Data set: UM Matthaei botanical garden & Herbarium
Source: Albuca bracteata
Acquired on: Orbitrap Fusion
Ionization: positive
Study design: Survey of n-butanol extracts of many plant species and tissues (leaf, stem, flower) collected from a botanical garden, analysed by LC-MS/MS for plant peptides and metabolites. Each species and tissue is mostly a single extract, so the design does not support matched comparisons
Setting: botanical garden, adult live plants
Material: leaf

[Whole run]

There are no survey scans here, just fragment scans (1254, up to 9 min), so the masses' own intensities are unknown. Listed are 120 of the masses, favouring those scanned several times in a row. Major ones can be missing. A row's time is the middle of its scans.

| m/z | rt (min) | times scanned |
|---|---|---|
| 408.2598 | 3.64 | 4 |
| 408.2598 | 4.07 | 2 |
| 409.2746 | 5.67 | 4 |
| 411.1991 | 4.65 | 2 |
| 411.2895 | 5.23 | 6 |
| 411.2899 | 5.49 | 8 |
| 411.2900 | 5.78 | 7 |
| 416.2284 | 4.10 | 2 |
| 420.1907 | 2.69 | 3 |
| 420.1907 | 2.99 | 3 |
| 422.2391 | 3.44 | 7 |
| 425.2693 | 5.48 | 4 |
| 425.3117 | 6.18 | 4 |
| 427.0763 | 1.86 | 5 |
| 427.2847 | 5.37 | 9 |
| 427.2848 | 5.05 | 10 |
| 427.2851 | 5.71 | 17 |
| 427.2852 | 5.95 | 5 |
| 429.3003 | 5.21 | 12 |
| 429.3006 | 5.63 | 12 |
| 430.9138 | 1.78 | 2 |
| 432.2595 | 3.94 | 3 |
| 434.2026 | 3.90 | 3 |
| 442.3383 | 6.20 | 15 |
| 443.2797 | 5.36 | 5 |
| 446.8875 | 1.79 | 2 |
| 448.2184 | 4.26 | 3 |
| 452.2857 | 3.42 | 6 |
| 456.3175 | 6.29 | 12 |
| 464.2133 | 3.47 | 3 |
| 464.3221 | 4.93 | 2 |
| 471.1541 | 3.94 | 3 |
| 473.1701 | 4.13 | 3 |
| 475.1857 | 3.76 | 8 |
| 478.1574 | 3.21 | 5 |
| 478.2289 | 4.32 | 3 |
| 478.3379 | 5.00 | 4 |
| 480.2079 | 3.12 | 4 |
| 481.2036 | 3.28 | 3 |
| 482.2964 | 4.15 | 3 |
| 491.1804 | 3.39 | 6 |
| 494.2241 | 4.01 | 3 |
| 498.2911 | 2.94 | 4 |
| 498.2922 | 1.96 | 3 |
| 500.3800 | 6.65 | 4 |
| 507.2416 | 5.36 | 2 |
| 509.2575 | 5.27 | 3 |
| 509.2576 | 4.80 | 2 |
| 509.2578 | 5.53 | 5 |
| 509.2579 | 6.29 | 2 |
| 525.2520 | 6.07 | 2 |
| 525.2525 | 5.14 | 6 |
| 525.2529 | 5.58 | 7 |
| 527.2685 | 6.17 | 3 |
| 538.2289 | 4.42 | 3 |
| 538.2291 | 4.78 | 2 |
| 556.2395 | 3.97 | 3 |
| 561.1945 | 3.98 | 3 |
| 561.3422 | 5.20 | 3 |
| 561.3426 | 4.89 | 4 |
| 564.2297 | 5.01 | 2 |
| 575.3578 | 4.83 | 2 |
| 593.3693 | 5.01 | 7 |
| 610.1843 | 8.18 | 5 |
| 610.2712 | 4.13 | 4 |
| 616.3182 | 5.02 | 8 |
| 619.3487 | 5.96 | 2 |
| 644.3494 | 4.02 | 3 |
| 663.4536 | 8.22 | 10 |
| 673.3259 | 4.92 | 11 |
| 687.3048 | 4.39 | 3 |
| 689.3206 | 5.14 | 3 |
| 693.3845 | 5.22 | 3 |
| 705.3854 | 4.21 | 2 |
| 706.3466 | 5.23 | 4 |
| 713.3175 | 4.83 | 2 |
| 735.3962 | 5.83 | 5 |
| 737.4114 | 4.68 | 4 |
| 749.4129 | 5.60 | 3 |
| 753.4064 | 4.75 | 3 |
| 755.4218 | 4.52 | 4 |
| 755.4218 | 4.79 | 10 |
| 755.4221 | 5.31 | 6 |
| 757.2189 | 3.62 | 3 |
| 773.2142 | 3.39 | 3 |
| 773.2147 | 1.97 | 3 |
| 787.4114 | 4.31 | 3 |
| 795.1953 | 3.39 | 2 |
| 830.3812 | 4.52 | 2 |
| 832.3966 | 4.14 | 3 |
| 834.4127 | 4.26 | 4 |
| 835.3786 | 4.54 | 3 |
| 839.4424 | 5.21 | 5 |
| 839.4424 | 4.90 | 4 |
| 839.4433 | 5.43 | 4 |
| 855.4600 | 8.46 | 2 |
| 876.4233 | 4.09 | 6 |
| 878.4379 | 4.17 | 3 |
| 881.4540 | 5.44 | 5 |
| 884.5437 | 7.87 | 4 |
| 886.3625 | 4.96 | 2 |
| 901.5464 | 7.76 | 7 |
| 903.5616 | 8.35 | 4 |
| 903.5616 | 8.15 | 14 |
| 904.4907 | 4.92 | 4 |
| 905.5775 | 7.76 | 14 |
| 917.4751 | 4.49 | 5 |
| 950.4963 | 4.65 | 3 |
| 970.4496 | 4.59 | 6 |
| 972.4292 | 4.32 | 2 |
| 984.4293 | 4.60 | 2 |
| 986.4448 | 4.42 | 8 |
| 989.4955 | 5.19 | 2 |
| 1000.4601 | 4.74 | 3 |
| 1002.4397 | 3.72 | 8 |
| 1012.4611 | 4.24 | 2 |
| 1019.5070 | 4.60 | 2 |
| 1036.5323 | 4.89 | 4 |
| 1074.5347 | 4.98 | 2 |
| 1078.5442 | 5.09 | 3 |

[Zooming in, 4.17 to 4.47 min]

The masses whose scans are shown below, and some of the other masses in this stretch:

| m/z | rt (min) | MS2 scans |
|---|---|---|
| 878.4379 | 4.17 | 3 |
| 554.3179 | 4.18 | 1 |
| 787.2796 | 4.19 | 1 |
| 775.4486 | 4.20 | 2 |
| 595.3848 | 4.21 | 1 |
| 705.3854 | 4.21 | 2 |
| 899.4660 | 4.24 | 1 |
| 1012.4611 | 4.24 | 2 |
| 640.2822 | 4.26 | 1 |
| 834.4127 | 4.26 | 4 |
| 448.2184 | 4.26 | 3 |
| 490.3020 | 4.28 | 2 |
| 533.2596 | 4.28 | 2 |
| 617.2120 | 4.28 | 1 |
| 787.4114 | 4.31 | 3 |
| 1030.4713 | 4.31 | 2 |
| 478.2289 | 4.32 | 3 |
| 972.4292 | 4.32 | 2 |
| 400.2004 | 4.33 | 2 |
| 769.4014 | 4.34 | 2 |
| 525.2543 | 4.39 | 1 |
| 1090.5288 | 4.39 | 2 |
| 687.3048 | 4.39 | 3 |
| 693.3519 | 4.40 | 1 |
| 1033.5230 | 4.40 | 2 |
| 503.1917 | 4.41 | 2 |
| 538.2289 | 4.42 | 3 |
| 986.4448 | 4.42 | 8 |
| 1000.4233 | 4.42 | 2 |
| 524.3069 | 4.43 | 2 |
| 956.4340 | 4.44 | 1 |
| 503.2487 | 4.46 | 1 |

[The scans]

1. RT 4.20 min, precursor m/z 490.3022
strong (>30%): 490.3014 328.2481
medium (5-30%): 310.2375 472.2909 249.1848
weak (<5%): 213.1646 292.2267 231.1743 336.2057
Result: Composition C24H44NO9+; not identified further.
Annotated peaks:
- 213.1646 C16H21+
- 231.1743 C16H23O+
- 249.1848 C16H25O2+
- 292.2267 C18H30NO2+ (loss of C6H14O7)
- 310.2375 C18H32NO3+ (loss of C6H12O6)
- 328.2481 C18H34NO4+ (loss of C6H10O5)
- 472.2909 C24H42NO8+ (loss of H2O)
- 490.3014 precursor

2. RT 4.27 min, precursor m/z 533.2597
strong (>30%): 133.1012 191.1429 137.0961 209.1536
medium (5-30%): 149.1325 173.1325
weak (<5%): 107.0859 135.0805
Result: Tentatively CC1=CC(=O)CC(C)(C)C1C=CC(C)OC1OC(CO)C(O)C(O)C1OC1OC(CO)C(O)C(O)C1O or a related isomer (C25H40O12, [M+H]+). Class: Fatty Acyls.
Possible structures for C25H40O12 [M+H]+ (probability):
- CC1=CC(=O)CC(C)(C)C1C=CC(C)OC1OC(CO)C(O)C(O)C1OC1OC(CO)C(O)C(O)C1O: 0.12
- CC1=CC(=O)CC(C)(C)C1C=CC(C)OC1OC(COC2OC(CO)C(O)C(O)C2O)C(O)C(O)C1O: 0.11
- not listed: 0.77
Annotated peaks:
- 107.0859 C8H11+
- 133.1012 C10H13+
- 135.0805 C9H11O+
- 137.0961 C9H13O+
- 149.1325 C11H17+
- 173.1325 C13H17+
- 191.1429 C13H19O+
- 209.1536 C13H21O2+

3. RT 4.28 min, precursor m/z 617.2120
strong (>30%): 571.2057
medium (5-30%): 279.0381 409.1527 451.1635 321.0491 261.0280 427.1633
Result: Precursor loses CH2O2 to 571.2057. Candidate ion formulas, none certain: C33H33N2O10+ 0.35. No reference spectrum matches.

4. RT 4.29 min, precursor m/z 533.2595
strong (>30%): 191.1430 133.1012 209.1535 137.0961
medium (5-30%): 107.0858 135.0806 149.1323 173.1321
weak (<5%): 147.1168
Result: Tentatively CC1=CC(=O)CC(C)(C)C1C=CC(C)OC1OC(CO)C(O)C(O)C1OC1OC(CO)C(O)C(O)C1O or a related isomer (C25H40O12, [M+H]+). Class: Fatty Acyls.
Possible structures for C25H40O12 [M+H]+ (probability):
- CC1=CC(=O)CC(C)(C)C1C=CC(C)OC1OC(CO)C(O)C(O)C1OC1OC(CO)C(O)C(O)C1O: 0.12
- CC1=CC(=O)CC(C)(C)C1C=CC(C)OC1OC(COC2OC(CO)C(O)C(O)C2O)C(O)C(O)C1O: 0.11
- not listed: 0.77
Annotated peaks:
- 107.0858 C8H11+
- 133.1012 C10H13+
- 135.0806 C9H11O+
- 137.0961 C9H13O+
- 147.1168 C11H15+
- 149.1323 C11H17+
- 173.1321 C13H17+
- 191.1430 C13H19O+
- 209.1535 C13H21O2+

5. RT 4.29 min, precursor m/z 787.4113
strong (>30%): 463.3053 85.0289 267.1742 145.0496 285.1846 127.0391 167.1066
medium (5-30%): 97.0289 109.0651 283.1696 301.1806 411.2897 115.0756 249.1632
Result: Likely formula C39H62O16 ([M+H]+, ion C39H63O16+). Class: Steroids and steroid derivatives.
Annotated peaks:
- 85.0289 C4H5O2+
- 97.0289 C5H5O2+
- 109.0651 C7H9O+
- 115.0756 C6H11O2+
- 127.0391 C6H7O3+
- 145.0496 C6H9O4+
- 167.1066 C10H15O2+
- 249.1632 C19H21+
- 267.1742 C19H23O+
- 283.1696 C19H23O2+
- 285.1846 C19H25O2+
- 301.1806 C19H25O3+
- 411.2897 C27H39O3+
- 463.3053 C27H43O6+

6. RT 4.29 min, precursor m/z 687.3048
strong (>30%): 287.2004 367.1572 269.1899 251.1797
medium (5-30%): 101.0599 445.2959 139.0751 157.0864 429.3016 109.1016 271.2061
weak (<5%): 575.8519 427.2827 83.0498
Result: Tentative composition C32H48NO15+. The selected precursor is its M+1 isotope peak.

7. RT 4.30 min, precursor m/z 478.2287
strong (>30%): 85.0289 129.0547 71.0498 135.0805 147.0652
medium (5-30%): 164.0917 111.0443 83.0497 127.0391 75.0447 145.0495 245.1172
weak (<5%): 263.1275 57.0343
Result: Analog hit: 2-Phenylethyl D-rutinoside | CC1OC(OCC2OC(OCCc3ccccc3)C(O)C(O)C2O)C(O)C(O)C1O | [M+NH4]+ | delta +30.0106 | +CH2O. 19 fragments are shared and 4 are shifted. Ion C21H36NO11+, neutral C21H32O11. The link is tentative.
Annotated peaks:
- 57.0343 C3H5O+
- 71.0498 C4H7O+
- 75.0447 C3H7O2+
- 83.0497 C5H7O+
- 85.0289 C4H5O2+
- 111.0443 C6H7O2+
- 127.0391 C6H7O3+
- 129.0547 C6H9O3+
- 135.0805 C9H11O+
- 145.0495 C6H9O4+
- 147.0652 C6H11O4+
- 164.0917 C6H14NO4+
- 245.1172 C15H17O3+

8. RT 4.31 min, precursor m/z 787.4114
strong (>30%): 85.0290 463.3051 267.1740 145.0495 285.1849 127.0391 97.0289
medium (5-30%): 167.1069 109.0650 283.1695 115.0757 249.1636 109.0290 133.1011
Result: Likely formula C39H62O16 ([M+H]+, ion C39H63O16+). Class: Steroids and steroid derivatives.
Annotated peaks:
- 85.0290 C4H5O2+
- 97.0289 C5H5O2+
- 109.0290 C6H5O2+
- 109.0650 C7H9O+
- 115.0757 C6H11O2+
- 127.0391 C6H7O3+
- 133.1011 C10H13+
- 145.0495 C6H9O4+
- 167.1069 C10H15O2+
- 249.1636 C19H21+
- 267.1740 C19H23O+
- 283.1695 C19H23O2+
- 285.1849 C19H25O2+
- 463.3051 C27H43O6+

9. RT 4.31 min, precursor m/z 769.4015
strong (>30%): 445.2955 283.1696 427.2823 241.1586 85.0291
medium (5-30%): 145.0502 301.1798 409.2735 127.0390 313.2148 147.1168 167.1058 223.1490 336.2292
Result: Comes out with scan 5, and the two masses fit one molecule, C39H62O16, as [M+H]+ there and [M+H-H2O]+ here. The ion is then C39H61O15+.
Annotated peaks:
- 85.0291 C4H5O2+
- 127.0390 C6H7O3+
- 145.0502 C6H9O4+
- 147.1168 C11H15+
- 167.1058 C10H15O2+
- 223.1490 C17H19+
- 241.1586 C17H21O+
- 283.1696 C19H23O2+
- 301.1798 C19H25O3+
- 313.2148 C21H29O2+
- 409.2735 C27H37O3+
- 427.2823 C27H39O4+
- 445.2955 C27H41O5+

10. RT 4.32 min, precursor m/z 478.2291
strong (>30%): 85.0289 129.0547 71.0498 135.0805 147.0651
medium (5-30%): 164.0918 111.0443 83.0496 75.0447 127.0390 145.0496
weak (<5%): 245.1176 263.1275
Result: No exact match. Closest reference: 2-Phenylethyl D-rutinoside, CC1OC(OCC2OC(OCCc3ccccc3)C(O)C(O)C2O)C(O)C(O)C1O ([M+NH4]+ 448.2177), shifted by +30.0106 (+CH2O). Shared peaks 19, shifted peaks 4. So [M+NH4]+ of C21H32O11. The formula is firmer than the structure.
Annotated peaks:
- 71.0498 C4H7O+
- 75.0447 C3H7O2+
- 83.0496 C5H7O+
- 85.0289 C4H5O2+
- 111.0443 C6H7O2+
- 127.0390 C6H7O3+
- 129.0547 C6H9O3+
- 135.0805 C9H11O+
- 145.0496 C6H9O4+
- 147.0651 C6H11O4+
- 164.0918 C6H14NO4+
- 245.1176 C15H17O3+

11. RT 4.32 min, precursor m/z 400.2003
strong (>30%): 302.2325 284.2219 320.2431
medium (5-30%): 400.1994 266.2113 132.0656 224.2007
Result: Likely formula C16H33NO8S ([M+H]+, ion C16H34NO8S+).
Annotated peaks:
- 132.0656 C5H10NO3+
- 224.2007 C14H26NO+
- 302.2325 C16H32NO4+ (loss of H2O4S)
- 320.2431 C16H34NO5+ (loss of SO3)
- 400.1994 precursor

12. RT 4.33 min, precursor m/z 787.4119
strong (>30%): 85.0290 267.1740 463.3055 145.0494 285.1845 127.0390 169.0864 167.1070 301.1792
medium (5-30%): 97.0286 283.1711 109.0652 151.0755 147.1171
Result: Likely formula C39H62O16 ([M+H]+, ion C39H63O16+). Class: Steroids and steroid derivatives.
Annotated peaks:
- 85.0290 C4H5O2+
- 97.0286 C5H5O2+
- 109.0652 C7H9O+
- 127.0390 C6H7O3+
- 145.0494 C6H9O4+
- 147.1171 C11H15+
- 151.0755 C9H11O2+
- 167.1070 C10H15O2+
- 169.0864 C9H13O3+
- 267.1740 C19H23O+
- 285.1845 C19H25O2+
- 301.1792 C19H25O3+
- 463.3055 C27H43O6+

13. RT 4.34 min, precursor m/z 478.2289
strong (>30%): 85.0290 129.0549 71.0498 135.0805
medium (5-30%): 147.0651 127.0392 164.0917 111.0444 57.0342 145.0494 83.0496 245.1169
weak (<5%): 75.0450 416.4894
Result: Likely formula C21H32O11 ([M+NH4]+, ion C21H36NO11+). Class: Organooxygen compounds.
Annotated peaks:
- 57.0342 C3H5O+
- 71.0498 C4H7O+
- 75.0450 C3H7O2+
- 83.0496 C5H7O+
- 85.0290 C4H5O2+
- 111.0444 C6H7O2+
- 127.0392 C6H7O3+
- 129.0549 C6H9O3+
- 135.0805 C9H11O+
- 145.0494 C6H9O4+
- 147.0651 C6H11O4+
- 164.0917 C6H14NO4+
- 245.1169 C15H17O3+

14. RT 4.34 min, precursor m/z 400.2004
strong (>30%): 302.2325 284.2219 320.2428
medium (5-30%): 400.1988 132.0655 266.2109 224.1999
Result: Likely formula C16H33NO8S ([M+H]+, ion C16H34NO8S+).
Annotated peaks:
- 132.0655 C5H10NO3+
- 224.1999 C14H26NO+
- 302.2325 C16H32NO4+ (loss of H2O4S)
- 320.2428 C16H34NO5+ (loss of SO3)
- 400.1988 precursor

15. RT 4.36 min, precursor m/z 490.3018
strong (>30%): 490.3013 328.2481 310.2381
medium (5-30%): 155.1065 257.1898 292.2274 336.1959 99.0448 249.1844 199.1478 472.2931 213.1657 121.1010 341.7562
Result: Composition C24H44NO9+; not identified further.
Annotated peaks:
- 99.0448 C5H7O2+
- 121.1010 C9H13+
- 155.1065 C9H15O2+
- 199.1478 C15H19+
- 249.1844 C16H25O2+
- 257.1898 C18H25O+
- 292.2274 C18H30NO2+ (loss of C6H14O7)
- 310.2381 C18H32NO3+ (loss of C6H12O6)
- 328.2481 C18H34NO4+ (loss of C6H10O5)
- 472.2931 C24H42NO8+ (loss of H2O)
- 490.3013 precursor

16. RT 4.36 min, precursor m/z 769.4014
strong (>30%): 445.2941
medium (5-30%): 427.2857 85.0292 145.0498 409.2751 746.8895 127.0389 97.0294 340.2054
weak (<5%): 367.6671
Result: Appears at about the same time as scan 5, and together they fit one molecule, C39H62O16, as [M+H]+ there and [M+H-H2O]+ here. So this ion is probably C39H61O15+.
Possible structures for C39H60O15 [M+H]+ (probability):
- CC1COC2(CC1O)OC1CC3C4CC=C5CC(OC6OC(CO)C(OC7OC(CO)C(O)C(O)C7O)C(O)C6O)CCC5(C)C4CC(=O)C3(C)C1C2C: 0.08
- CC1COC2(OC3CC4C5CC=C6CC(OC7OC(CO)C(OC8OC(CO)C(O)C(O)C8O)C(O)C7O)CCC6(C)C5CC(=O)C4(C)C3C2C)C(O)C1: 0.03
- not listed: 0.89
Annotated peaks:
- 85.0292 C4H5O2+
- 97.0294 C5H5O2+
- 127.0389 C6H7O3+
- 145.0498 C6H9O4+
- 409.2751 C27H37O3+
- 427.2857 C27H39O4+
- 445.2941 C27H41O5+

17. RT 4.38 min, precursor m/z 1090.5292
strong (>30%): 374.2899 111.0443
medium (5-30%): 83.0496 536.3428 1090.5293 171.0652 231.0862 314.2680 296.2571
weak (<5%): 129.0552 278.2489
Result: Fragments with one fitting formula: 111.0443 C6H7O2+, 83.0496 C5H7O+. No formula scored well. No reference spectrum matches.

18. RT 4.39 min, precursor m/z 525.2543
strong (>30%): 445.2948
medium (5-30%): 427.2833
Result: Likely formula C27H40O8S ([M+H]+, ion C27H41O8S+).
Annotated peaks:
- 427.2833 C27H39O4+ (loss of H2O4S)
- 445.2948 C27H41O5+ (loss of SO3)

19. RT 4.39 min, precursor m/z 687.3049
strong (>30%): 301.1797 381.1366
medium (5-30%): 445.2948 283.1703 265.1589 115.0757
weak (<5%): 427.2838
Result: Candidate ion formulas, none certain: C33H51O13S+ 0.55. The first would be C33H50O13S as [M+H]+. Assuming C33H51O13S+: assigned product ions: 427.2838 C27H39O4+, 381.1366 C19H25O6S+, 301.1797 C19H25O3+, 283.1703 C19H23O2+, 265.1589 C19H21O+, 115.0757 C6H11O2+. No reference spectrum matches.

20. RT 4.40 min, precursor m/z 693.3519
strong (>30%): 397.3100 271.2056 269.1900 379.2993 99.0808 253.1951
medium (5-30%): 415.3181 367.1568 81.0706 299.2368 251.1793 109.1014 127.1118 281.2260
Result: Tentative composition C33H57O13S+. Class: Steroids and steroid derivatives.
Possible structures for C33H56O13S [M+H]+ (probability):
- CC(C)C(C=CC(C)C1CC(O)C2C1(C)CCC1C3(C)CCC(O)CC3C(O)CC12O)OC1OC(COS(=O)(=O)O)C(O)C(O)C1O: 0.14
- not listed: 0.86
Annotated peaks:
- 81.0706 C6H9+
- 99.0808 C6H11O+
- 109.1014 C8H13+
- 127.1118 C8H15O+
- 251.1793 C19H23+
- 253.1951 C19H25+
- 269.1900 C19H25O+
- 271.2056 C19H27O+
- 281.2260 C21H29+
- 299.2368 C21H31O+
- 367.1568 C19H27O5S+
- 379.2993 C27H39O+
- 397.3100 C27H41O2+

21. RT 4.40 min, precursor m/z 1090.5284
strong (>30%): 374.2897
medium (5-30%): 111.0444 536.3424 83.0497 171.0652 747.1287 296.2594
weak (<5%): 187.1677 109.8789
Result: Fragments with one fitting formula: 111.0444 C6H7O2+, 83.0497 C5H7O+. No formula scored well. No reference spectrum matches.

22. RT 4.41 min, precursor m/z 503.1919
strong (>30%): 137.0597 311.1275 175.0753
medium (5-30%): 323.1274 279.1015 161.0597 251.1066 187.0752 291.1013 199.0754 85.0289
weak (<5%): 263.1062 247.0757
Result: Composition C26H31O10+; not identified further.
Annotated peaks:
- 85.0289 C4H5O2+
- 137.0597 C8H9O2+
- 161.0597 C10H9O2+
- 175.0753 C11H11O2+
- 187.0752 C12H11O2+
- 199.0754 C13H11O2+
- 247.0757 C17H11O2+
- 251.1066 C17H15O2+
- 263.1062 C18H15O2+
- 279.1015 C18H15O3+
- 291.1013 C19H15O3+
- 311.1275 C19H19O4+ (loss of C7H12O6)
- 323.1274 C20H19O4+ (loss of C6H12O6)

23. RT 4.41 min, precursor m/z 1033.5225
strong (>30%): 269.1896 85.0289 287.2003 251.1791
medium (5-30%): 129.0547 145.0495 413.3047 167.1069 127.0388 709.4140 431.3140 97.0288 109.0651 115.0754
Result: Composition C50H81O22+; not identified further. Class: Steroids and steroid derivatives.
Annotated peaks:
- 85.0289 C4H5O2+
- 97.0288 C5H5O2+
- 109.0651 C7H9O+
- 115.0754 C6H11O2+
- 127.0388 C6H7O3+
- 129.0547 C6H9O3+
- 145.0495 C6H9O4+
- 167.1069 C10H15O2+
- 251.1791 C19H23+
- 269.1896 C19H25O+
- 287.2003 C19H27O2+
- 413.3047 C27H41O3+
- 431.3140 C27H43O4+
- 709.4140 C38H61O12+

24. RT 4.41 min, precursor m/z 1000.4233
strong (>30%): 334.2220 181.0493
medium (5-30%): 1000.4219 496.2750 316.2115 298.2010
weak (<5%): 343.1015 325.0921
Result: Likely formula C28H29NO7 ([2M+NH4]+, ion C56H62N3O14+). This ion alone may not settle the call.
Annotated peaks:
- 181.0493 C9H9O4+
- 298.2010 C16H28NO4+
- 316.2115 C16H30NO5+
- 325.0921 C15H17O8+
- 334.2220 C16H32NO6+
- 343.1015 C15H19O9+
- 1000.4219 precursor

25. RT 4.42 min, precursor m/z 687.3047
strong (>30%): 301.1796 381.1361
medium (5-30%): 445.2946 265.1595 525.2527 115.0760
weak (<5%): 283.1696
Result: Fragments with one fitting formula: 115.0760 C6H11O2+. Candidate ion formulas, none certain: C33H51O13S+ 0.44. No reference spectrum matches.

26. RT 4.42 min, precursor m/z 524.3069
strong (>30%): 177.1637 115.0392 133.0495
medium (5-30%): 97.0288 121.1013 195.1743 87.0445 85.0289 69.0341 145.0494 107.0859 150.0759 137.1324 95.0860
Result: Level 2: C24H42O11 | [M+NH4]+ | C1(COC2OCC(O)(CO)C2O)OC(OC2CC(C)C(C=CC(C)O)C(C)(C)C2)C(O)C(O)C1O Regioisomers cannot be ruled out by MS2. (Prenol lipids).
Annotated peaks:
- 69.0341 C4H5O+
- 85.0289 C4H5O2+
- 87.0445 C4H7O2+
- 95.0860 C7H11+
- 97.0288 C5H5O2+
- 107.0859 C8H11+
- 115.0392 C5H7O3+
- 121.1013 C9H13+
- 133.0495 C5H9O4+
- 137.1324 C10H17+
- 145.0494 C6H9O4+
- 150.0759 C5H12NO4+
- 177.1637 C13H21+
- 195.1743 C13H23O+

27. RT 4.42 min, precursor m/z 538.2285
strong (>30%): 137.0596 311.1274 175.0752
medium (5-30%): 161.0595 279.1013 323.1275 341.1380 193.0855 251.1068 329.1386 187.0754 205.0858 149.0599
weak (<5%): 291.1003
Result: Tentatively COc1cc(C2Oc3c(OC)cc(C=CCO)cc3C2COC2OC(CO)C(O)C(O)C2O)ccc1O or a related isomer (C26H32O11, [M+NH4]+). Class: 2-arylbenzofuran flavonoids.
Annotated peaks:
- 137.0596 C8H9O2+
- 149.0599 C9H9O2+
- 161.0595 C10H9O2+
- 175.0752 C11H11O2+
- 187.0754 C12H11O2+
- 193.0855 C11H13O3+
- 205.0858 C12H13O3+
- 251.1068 C17H15O2+
- 279.1013 C18H15O3+
- 291.1003 C19H15O3+
- 311.1274 C19H19O4+
- 329.1386 C19H21O5+
- 341.1380 C20H21O5+ (loss of C6H15NO6)

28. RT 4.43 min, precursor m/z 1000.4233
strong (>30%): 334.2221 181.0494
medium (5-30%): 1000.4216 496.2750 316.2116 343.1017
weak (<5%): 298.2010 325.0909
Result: Likely formula C28H29NO7 ([2M+NH4]+, ion C56H62N3O14+). This ion alone may not settle the call.
Annotated peaks:
- 181.0494 C9H9O4+
- 298.2010 C16H28NO4+
- 316.2116 C16H30NO5+
- 325.0909 C15H17O8+
- 334.2221 C16H32NO6+
- 343.1017 C15H19O9+
- 1000.4216 precursor

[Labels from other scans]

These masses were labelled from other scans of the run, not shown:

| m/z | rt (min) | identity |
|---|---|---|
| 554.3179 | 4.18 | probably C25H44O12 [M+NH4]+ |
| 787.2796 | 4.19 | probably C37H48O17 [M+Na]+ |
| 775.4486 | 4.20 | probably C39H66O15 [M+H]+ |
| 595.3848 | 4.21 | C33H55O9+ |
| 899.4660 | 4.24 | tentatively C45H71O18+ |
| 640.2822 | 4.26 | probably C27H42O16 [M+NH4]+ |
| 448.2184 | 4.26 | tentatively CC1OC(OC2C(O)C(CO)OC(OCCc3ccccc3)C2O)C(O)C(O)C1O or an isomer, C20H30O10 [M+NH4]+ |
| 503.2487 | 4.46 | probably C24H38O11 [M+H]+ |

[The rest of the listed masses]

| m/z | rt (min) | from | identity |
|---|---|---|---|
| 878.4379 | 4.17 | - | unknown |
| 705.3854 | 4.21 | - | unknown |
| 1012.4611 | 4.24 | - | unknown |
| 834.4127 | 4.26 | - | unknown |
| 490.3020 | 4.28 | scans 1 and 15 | C24H44NO9+ |
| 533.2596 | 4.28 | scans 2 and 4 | tentatively CC1=CC(=O)CC(C)(C)C1C=CC(C)OC1OC(CO)C(O)C(O)C1OC1OC(CO)C(O)C(O)C1O or an isomer, C25H40O12 [M+H]+ |
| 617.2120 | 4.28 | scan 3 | unknown |
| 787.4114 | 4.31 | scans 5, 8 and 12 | probably C39H62O16 [M+H]+ |
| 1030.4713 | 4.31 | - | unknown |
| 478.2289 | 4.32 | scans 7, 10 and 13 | probably C21H32O11 [M+NH4]+ |
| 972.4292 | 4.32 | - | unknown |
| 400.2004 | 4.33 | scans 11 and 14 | probably C16H33NO8S [M+H]+ |
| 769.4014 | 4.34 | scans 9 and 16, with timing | probably [M+H-H2O]+ of the molecule that gives 787.4114 (C39H62O16) |
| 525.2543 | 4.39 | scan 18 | probably C27H40O8S [M+H]+ |
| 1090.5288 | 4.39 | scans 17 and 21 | unknown |
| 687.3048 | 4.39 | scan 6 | perhaps an isotope peak of C32H48NO15+ |
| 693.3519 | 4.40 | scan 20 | tentatively C33H57O13S+ |
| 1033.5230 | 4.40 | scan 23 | C50H81O22+ |
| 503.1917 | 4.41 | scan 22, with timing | probably [M+H-H2O]+ of the molecule that gives 538.2289 (C26H32O11) |
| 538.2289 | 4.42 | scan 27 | tentatively COc1cc(C2Oc3c(OC)cc(C=CCO)cc3C2COC2OC(CO)C(O)C(O)C2O)ccc1O or an isomer, C26H32O11 [M+NH4]+ |
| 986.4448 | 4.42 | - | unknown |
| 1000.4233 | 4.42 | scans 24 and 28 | probably C28H29NO7 [2M+NH4]+ |
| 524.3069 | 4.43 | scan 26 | putatively CC(O)C=CC1C(C)CC(OC2OC(COC3OCC(O)(CO)C3O)C(O)C(O)C2O)CC1(C)C or an isomer, C24H42O11 [M+NH4]+ |
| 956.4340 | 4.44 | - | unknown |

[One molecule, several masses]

- At 4.31 min, 2 masses probably come from one molecule, C39H62O16: 787.4114 [M+H]+ and 769.4014 [M+H-H2O]+.
- At 4.42 min, 2 masses probably come from one molecule, tentatively COc1cc(C2Oc3c(OC)cc(C=CCO)cc3C2COC2OC(CO)C(O)C(O)C2O)ccc1O or an isomer (C26H32O11): 538.2289 [M+NH4]+ and 503.1917 [M+H-H2O]+.